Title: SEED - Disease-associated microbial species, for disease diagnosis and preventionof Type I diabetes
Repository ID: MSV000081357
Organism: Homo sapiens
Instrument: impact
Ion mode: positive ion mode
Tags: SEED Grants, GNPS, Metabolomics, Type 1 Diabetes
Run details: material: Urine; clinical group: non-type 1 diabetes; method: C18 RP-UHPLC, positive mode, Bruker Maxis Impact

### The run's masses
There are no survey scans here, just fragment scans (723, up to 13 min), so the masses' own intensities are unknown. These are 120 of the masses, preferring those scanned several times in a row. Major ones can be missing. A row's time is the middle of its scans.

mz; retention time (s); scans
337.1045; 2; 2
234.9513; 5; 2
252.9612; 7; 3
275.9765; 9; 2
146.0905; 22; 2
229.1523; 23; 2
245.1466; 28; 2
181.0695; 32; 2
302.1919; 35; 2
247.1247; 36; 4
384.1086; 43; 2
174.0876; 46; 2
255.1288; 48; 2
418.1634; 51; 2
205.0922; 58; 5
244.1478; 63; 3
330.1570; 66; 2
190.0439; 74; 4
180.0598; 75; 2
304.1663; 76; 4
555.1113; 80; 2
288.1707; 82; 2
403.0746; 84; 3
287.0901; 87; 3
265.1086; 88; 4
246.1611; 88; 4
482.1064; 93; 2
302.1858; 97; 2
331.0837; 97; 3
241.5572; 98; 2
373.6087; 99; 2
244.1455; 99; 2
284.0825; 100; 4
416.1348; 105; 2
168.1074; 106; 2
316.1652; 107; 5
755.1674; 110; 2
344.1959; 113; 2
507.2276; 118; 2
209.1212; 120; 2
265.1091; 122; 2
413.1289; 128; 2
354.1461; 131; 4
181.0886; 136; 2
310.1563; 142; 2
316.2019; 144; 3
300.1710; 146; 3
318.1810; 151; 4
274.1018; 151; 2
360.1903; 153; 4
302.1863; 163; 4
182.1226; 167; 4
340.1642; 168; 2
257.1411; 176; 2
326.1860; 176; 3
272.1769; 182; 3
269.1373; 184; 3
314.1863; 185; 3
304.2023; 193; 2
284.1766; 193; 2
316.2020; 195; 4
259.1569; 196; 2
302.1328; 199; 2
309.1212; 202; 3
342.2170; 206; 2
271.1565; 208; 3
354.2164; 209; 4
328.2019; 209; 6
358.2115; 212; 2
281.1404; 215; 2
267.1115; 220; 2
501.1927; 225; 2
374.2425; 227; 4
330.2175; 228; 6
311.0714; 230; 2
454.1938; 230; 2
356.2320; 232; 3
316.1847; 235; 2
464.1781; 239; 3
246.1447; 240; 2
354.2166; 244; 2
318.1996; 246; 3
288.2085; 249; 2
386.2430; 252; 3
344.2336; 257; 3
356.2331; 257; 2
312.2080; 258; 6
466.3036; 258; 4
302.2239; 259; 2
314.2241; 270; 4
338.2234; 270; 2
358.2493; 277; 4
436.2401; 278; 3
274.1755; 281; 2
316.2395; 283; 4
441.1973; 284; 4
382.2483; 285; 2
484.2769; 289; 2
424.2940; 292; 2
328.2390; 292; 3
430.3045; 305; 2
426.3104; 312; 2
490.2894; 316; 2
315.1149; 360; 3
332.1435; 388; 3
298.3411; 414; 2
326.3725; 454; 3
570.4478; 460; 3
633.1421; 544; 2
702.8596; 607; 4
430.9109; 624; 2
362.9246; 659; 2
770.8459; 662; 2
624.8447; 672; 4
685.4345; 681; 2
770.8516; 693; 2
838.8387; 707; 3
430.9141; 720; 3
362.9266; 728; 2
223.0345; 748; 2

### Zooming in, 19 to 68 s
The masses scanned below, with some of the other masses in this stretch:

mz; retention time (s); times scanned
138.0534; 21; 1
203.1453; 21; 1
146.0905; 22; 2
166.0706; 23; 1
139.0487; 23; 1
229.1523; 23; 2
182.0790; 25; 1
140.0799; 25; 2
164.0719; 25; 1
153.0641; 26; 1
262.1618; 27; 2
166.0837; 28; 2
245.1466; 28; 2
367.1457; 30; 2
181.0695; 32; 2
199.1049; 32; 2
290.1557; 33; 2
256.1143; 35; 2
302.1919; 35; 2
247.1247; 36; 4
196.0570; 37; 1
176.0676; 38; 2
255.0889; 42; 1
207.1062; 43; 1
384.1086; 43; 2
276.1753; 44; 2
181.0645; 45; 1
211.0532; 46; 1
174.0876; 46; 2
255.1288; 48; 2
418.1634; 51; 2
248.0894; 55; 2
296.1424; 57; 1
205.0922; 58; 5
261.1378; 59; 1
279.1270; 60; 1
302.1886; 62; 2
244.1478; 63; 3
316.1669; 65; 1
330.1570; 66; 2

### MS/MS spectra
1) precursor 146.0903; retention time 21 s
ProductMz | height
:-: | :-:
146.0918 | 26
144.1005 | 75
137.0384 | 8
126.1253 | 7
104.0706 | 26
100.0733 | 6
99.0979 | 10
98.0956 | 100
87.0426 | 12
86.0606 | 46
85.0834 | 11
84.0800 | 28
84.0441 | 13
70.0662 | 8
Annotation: Fragments: 104.0706 C4H10NO2+, 86.0606 C4H8NO+, 84.0441 C4H6NO+. Likely formula C5H11N3O2 ([M+H]+, ion C5H12N3O2+). Much of the strong signal is not assigned to this ion.

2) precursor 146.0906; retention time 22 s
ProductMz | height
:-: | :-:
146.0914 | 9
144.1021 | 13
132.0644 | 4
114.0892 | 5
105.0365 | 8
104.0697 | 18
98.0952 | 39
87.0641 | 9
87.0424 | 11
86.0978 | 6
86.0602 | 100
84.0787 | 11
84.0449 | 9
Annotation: Fragment formulas: 104.0697 C4H10NO2+, 86.0602 C4H8NO+. Likely formula C5H11N3O2 ([M+H]+, ion C5H12N3O2+). (p = 0.97). Class: Carboxylic acids and derivatives.
Chance of each structure for C5H11N3O2 [M+H]+: 4-guanidinobutanoic acid, NC(N)=NCCCC(=O)O (0.35); 4-(hydrazinylmethylideneamino)butanoic acid, NN=CNCCCC(=O)O (0.07); not listed (0.58)

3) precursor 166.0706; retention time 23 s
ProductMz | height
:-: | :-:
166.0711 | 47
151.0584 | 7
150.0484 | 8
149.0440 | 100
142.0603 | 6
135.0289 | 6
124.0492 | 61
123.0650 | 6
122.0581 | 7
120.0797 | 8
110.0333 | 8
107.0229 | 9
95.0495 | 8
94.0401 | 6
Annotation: Likely formula C6H7N5O ([M+H]+, ion C6H8N5O+).

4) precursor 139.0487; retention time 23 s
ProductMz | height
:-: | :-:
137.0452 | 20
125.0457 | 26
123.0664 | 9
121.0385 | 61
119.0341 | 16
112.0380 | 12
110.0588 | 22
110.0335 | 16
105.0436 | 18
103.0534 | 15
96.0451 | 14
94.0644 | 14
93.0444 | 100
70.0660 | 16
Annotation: Likely formula C6H6N2O2 ([M+H]+, ion C6H7N2O2+). This scan alone may not settle the call. (p = 0.89).
Chance of each structure for C6H6N2O2 [M+H]+: 2-aminonicotinic acid, Nc1ncccc1C(=O)O (0.09); Urocanic acid, O=C(O)C=Cc1cnc[nH]1 (0.07); Nicoxamat, O=C(NO)c1cccnc1 (0.06); not listed (0.78)

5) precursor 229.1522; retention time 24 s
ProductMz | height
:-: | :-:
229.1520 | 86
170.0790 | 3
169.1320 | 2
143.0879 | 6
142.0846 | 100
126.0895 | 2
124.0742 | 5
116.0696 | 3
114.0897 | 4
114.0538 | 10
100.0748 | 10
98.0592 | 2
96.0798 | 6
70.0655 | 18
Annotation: Best ion formula, uncertain: C11H21N2O3+. This scan alone may not settle the call. (p = 0.79).
Chance of each structure for C11H20N2O3 [M]+: Tmap, CC(C(=O)N1CCCC1C(=O)[O-])[N+](C)(C)C (0.45); not listed (0.55)

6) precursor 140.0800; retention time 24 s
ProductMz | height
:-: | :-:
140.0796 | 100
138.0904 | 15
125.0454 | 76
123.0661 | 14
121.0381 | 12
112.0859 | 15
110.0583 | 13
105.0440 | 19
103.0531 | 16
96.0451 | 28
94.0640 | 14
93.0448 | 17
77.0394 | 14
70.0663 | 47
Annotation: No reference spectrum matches. No confident formula. Neutral losses: CO to 112.0859, H2O + NH3 to 105.0440. Low-mass fragments fit 70.0663 C4H8N+. Possible markers: 70.0663 (proline immonium).

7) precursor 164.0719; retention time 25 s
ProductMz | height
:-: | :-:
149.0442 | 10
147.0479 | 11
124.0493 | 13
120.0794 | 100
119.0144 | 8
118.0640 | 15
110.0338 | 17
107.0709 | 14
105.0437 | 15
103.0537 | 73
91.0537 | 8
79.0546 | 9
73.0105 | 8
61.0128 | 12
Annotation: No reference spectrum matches. Tentative formulas, best first: C9H10NO2+, score 0.75. The first would be C9H9NO2 as [M+H]+. If C9H10NO2+: assigned product ions: 120.0794 C8H10N+, 118.0640 C8H8N+, 103.0537 C8H7+, 91.0537 C7H7+, 79.0546 C6H7+.

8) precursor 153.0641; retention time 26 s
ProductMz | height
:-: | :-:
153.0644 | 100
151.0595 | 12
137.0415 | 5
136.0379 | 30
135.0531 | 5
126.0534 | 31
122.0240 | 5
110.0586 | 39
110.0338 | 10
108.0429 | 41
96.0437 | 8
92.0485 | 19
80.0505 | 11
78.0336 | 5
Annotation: Peaks explained: 110.0586 C6H8NO+, 108.0429 C6H6NO+. N1-Methyl-2-pyridone-5-carboxamide, Cn1cc(C(N)=O)ccc1=O; C7H8N2O2, [M+H]+. No standard was run. (p = 0.96). Class: Pyridines and derivatives.
Chance of each structure for C7H8N2O2 [M+H]+: N1-Methyl-2-pyridone-5-carboxamide, Cn1cc(C(N)=O)ccc1=O (0.96); not listed (0.04)

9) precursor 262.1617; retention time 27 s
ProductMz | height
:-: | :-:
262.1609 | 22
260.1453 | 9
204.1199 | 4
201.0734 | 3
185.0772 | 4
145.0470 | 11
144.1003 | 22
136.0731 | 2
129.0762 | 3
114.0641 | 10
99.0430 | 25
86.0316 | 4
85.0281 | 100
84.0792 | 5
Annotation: Fragment formulas: 144.1003 C7H14NO2+, 99.0430 C5H7O2+, 85.0281 C4H5O2+, 84.0792 C5H10N+. Tentatively the lipid CAR 5:0;O (C12H23NO5, [M+H]+). (p = 0.63)

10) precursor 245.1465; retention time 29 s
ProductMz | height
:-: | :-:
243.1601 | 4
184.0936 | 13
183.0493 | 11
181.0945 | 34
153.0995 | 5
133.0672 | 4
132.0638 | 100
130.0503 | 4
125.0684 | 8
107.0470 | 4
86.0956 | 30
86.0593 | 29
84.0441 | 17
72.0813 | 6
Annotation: Assigned product ions: 132.0638 C5H10NO3+, 86.0956 C5H12N+, 86.0593 C4H8NO+, 84.0441 C4H6NO+. Likely formula C11H20N2O4 ([M+H]+, ion C11H21N2O4+). (p = 0.97). Class: Carboxylic acids and derivatives.
Chance of each structure for C11H20N2O4 [M+H]+: isoleucyl-hydroxyproline, CCC(C)C(N)C(=O)N1CC(O)CC1C(=O)O (0.15); CC(C)CC(N)C(=O)N1CC(O)CC1C(=O)O (0.11); not listed (0.74)

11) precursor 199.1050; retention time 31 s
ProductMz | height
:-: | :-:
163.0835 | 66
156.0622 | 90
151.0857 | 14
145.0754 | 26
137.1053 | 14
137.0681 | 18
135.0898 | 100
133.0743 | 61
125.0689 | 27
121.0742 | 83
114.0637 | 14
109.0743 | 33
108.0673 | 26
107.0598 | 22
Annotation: Fragments: 151.0857 C8H11N2O+, 145.0754 C9H9N2+, 109.0743 C6H9N2+, 108.0673 C3H10NO3+, 107.0598 C6H7N2+. Likely formula C9H14N2O3 ([M+H]+, ion C9H15N2O3+). (p = 0.98). Class: Diazines.
Chance of each structure for C9H14N2O3 [M+H]+: 2-Methyl-3-(2',3',4'-trihydroxybutyl)pyrazine, Cc1nccnc1CC(O)C(O)CO (0.41); 4-(6-methylpyrazin-2-yl)butane-1,2,3-triol, Cc1cncc(CC(O)C(O)CO)n1 (0.10); not listed (0.49)

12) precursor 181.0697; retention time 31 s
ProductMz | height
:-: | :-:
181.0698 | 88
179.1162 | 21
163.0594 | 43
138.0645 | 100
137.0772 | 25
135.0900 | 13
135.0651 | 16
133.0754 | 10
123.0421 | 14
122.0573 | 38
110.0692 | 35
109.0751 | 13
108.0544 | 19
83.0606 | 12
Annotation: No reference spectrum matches. No confident formula. Neutral losses: H2O to 163.0594, HNCO to 138.0645, CH2O2 to 135.0651.

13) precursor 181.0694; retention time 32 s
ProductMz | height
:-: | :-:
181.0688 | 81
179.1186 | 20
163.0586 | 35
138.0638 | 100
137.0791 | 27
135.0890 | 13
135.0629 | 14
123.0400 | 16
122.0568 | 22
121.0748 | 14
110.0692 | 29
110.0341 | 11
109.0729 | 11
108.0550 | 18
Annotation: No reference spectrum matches. No confident formula. Neutral losses: H2O to 163.0586, HNCO to 138.0638, CO2 to 137.0791, CH2O2 to 135.0629.

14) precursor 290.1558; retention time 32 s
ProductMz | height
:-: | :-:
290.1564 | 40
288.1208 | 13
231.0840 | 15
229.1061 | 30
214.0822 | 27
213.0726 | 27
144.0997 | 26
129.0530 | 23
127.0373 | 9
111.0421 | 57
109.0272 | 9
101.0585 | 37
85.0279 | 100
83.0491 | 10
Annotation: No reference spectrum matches. No confident formula. Neutral losses: C3H9N to 231.0840, C6H10O4 to 144.0997.

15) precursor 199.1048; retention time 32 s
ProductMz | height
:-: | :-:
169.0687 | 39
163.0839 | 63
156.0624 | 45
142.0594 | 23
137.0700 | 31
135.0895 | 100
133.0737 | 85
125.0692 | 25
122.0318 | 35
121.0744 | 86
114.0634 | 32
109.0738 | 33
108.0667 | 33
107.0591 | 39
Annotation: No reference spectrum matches. No confident formula. Neutral losses: 2 H2O to 163.0839, CH2O2 + H2O to 135.0895. Low-mass fragments fit 142.0594 C5H8N3O2+.

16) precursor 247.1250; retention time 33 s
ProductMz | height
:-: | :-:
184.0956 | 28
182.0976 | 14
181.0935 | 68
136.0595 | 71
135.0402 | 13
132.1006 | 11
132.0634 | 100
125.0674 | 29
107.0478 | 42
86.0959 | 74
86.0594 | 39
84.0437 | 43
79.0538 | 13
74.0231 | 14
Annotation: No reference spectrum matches. No confident formula. Low-mass fragments fit 86.0959 C5H12N+. Possible markers: 86.0959 (leucine or isoleucine immonium).

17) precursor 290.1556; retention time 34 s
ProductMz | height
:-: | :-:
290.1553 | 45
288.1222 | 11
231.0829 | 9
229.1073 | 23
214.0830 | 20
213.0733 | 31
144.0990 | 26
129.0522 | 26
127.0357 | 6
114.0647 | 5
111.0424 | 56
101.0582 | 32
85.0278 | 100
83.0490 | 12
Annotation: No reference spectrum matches. No confident formula. Neutral losses: C6H10O4 to 144.0990. Low-mass fragments fit 114.0647 C4H8N3O+.

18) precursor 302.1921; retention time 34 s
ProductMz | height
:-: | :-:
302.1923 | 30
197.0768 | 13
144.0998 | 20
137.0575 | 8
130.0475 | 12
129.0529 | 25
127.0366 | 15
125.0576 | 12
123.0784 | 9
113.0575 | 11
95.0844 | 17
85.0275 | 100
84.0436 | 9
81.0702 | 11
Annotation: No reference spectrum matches. No confident formula.

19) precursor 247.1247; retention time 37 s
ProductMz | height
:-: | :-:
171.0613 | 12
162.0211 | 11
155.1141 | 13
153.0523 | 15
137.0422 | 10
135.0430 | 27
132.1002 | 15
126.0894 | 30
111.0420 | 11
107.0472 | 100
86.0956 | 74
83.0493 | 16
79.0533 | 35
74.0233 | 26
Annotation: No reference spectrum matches. No confident formula. Low-mass fragments fit 86.0956 C5H12N+, 74.0233 C2H4NO2+. Possible markers: 86.0956 (leucine or isoleucine immonium).

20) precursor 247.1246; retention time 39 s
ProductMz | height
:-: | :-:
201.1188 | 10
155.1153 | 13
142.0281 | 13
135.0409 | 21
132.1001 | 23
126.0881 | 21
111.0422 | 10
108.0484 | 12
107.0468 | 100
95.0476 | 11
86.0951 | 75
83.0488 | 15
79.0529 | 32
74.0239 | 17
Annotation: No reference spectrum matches. No confident formula. Neutral losses: CH2O2 to 201.1188. Low-mass fragments fit 86.0951 C5H12N+, 74.0239 C2H4NO2+. Possible markers: 86.0951 (leucine or isoleucine immonium).

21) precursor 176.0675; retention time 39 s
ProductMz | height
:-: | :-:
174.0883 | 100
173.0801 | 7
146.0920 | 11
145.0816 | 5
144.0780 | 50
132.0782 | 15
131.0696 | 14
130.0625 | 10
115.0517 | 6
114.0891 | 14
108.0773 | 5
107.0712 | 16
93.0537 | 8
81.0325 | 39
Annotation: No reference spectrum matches. No confident formula. Neutral losses: CO2 to 132.0782. Low-mass fragments fit 93.0537 C3H9O3+.

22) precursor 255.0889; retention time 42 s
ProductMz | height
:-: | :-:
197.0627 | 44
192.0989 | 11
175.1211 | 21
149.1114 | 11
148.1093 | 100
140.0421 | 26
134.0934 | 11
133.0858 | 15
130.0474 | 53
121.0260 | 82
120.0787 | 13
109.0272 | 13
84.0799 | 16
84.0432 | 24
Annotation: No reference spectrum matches. No confident formula. Neutral losses: HPO3 to 175.1211. Low-mass fragments fit 84.0799 C5H10N+. Possible markers: 84.0799 (lysine or pipecolate immonium).

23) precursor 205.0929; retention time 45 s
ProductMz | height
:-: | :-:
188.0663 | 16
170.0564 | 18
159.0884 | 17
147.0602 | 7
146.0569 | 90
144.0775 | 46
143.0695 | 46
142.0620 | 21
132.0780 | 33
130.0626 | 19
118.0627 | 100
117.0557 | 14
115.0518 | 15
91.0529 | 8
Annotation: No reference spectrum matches. No confident formula. Neutral losses: NH3 to 188.0663, H2O + NH3 to 170.0564, CH2O2 to 159.0884.

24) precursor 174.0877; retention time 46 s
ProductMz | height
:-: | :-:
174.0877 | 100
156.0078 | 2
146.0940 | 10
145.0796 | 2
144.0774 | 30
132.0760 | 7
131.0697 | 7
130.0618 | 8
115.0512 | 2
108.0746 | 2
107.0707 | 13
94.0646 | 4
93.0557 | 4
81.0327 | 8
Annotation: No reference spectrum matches. Tentative formulas, best first: C6H12N3O3+, score 0.33. Neutral losses: CO to 146.0940, CH2O to 144.0774, C2H2O to 132.0760.

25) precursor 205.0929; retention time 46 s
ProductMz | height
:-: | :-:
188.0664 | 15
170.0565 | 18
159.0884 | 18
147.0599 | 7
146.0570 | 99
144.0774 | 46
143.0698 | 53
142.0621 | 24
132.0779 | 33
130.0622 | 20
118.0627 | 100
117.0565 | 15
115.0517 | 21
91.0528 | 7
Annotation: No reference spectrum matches. No confident formula. Neutral losses: NH3 to 188.0664, H2O + NH3 to 170.0565, CH2O2 to 159.0884, C2H5NO2 to 130.0622.

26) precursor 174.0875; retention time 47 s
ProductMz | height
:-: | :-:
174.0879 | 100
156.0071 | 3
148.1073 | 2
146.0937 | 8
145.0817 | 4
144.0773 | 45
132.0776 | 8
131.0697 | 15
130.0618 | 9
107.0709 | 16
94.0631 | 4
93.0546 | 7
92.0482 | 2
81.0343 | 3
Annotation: Best ion formula, uncertain: C9H13NNaO+. This ion alone may not settle the call. (p = 0.62)

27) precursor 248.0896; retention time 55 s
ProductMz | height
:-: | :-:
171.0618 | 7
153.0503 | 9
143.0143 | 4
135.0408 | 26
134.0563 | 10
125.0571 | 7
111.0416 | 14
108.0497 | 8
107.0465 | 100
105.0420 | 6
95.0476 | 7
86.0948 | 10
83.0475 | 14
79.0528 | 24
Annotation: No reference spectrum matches. Tentative formulas, best first: C8H14N3O6+, score 0.16. Low-mass fragments fit 86.0948 C5H12N+.

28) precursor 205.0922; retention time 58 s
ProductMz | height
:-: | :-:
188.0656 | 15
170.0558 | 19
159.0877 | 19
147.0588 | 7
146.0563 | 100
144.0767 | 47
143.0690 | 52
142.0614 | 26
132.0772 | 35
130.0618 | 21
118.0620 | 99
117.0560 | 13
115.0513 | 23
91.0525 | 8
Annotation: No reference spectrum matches. No confident formula. Neutral losses: NH3 to 188.0656, H2O + NH3 to 170.0558, CH2O2 to 159.0877, C2H5NO2 to 130.0618.

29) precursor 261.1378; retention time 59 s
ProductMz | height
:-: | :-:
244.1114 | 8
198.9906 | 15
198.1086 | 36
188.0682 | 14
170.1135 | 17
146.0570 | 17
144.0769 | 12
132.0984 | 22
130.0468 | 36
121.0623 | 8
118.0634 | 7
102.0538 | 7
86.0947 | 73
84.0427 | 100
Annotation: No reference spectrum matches. No confident formula. Low-mass fragments fit 102.0538 C4H8NO2+, 86.0947 C5H12N+. Possible markers: 86.0947 (leucine or isoleucine immonium).

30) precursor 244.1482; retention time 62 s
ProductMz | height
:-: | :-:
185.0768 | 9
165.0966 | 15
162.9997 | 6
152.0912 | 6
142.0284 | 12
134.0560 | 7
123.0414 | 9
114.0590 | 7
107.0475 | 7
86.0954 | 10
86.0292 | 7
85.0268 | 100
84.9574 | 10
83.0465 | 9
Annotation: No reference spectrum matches. No confident formula. Low-mass fragments fit 86.0954 C5H12N+.

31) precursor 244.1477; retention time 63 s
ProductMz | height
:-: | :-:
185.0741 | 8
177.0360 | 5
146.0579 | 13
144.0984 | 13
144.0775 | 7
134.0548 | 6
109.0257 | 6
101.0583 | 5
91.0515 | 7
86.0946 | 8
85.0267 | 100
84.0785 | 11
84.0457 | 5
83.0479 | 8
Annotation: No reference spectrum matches. Tentative formulas, best first: C12H23NO2P+, score 0.10.

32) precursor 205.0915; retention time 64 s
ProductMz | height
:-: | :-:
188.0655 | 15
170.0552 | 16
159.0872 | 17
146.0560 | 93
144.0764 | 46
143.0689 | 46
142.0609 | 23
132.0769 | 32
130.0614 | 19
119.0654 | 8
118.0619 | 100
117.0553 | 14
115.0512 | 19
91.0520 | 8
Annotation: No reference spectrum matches. No confident formula. Neutral losses: NH3 to 188.0655, H2O + NH3 to 170.0552, CH2O2 to 159.0872.

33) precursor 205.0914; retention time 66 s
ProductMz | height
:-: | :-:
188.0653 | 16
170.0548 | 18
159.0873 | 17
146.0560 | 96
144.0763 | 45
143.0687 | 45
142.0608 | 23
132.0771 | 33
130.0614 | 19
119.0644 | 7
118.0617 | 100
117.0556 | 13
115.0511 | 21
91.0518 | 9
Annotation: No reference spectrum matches. No confident formula. Neutral losses: NH3 to 188.0653, H2O + NH3 to 170.0548, CH2O2 to 159.0873.

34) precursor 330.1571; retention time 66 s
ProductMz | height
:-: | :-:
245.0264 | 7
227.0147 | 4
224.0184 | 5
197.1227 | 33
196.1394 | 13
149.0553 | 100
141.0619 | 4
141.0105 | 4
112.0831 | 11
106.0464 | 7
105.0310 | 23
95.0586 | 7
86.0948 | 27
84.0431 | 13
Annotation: Best ion formula, uncertain: C15H24NO7+. This ion alone may not settle the call. Much of the strong signal is not assigned to this ion.

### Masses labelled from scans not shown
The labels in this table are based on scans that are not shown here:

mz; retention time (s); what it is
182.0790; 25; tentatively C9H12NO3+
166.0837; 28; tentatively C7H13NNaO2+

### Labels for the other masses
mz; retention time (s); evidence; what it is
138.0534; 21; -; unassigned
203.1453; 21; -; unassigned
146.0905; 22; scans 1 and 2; probably C5H11N3O2 [M+H]+ (the spectrum may be mixed)
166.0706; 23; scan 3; probably C6H7N5O [M+H]+
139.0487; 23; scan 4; probably C6H6N2O2 [M+H]+
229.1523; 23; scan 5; tentatively C11H21N2O3+
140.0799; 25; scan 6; unassigned
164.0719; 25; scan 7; unassigned
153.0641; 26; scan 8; N1-Methyl-2-pyridone-5-carboxamide, C7H8N2O2 [M+H]+
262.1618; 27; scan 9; tentatively CAR 5:0;O, C12H23NO5 [M+H]+
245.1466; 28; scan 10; probably C11H20N2O4 [M+H]+
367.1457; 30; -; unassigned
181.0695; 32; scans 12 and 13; unassigned
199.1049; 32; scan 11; probably C9H14N2O3 [M+H]+
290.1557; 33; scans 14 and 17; unassigned
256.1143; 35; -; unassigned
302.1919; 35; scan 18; unassigned
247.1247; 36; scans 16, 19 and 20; unassigned
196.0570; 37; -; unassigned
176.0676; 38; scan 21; unassigned
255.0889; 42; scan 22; unassigned
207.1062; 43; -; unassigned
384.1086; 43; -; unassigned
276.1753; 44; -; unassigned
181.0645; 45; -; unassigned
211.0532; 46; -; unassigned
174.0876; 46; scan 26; tentatively C9H13NNaO+
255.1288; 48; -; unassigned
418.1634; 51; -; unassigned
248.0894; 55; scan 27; unassigned
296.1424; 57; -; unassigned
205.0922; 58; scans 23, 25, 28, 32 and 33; unassigned
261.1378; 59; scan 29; unassigned
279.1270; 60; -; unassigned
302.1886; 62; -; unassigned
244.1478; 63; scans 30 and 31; unassigned
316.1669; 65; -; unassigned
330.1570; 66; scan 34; tentatively C15H24NO7+ (the spectrum may be mixed)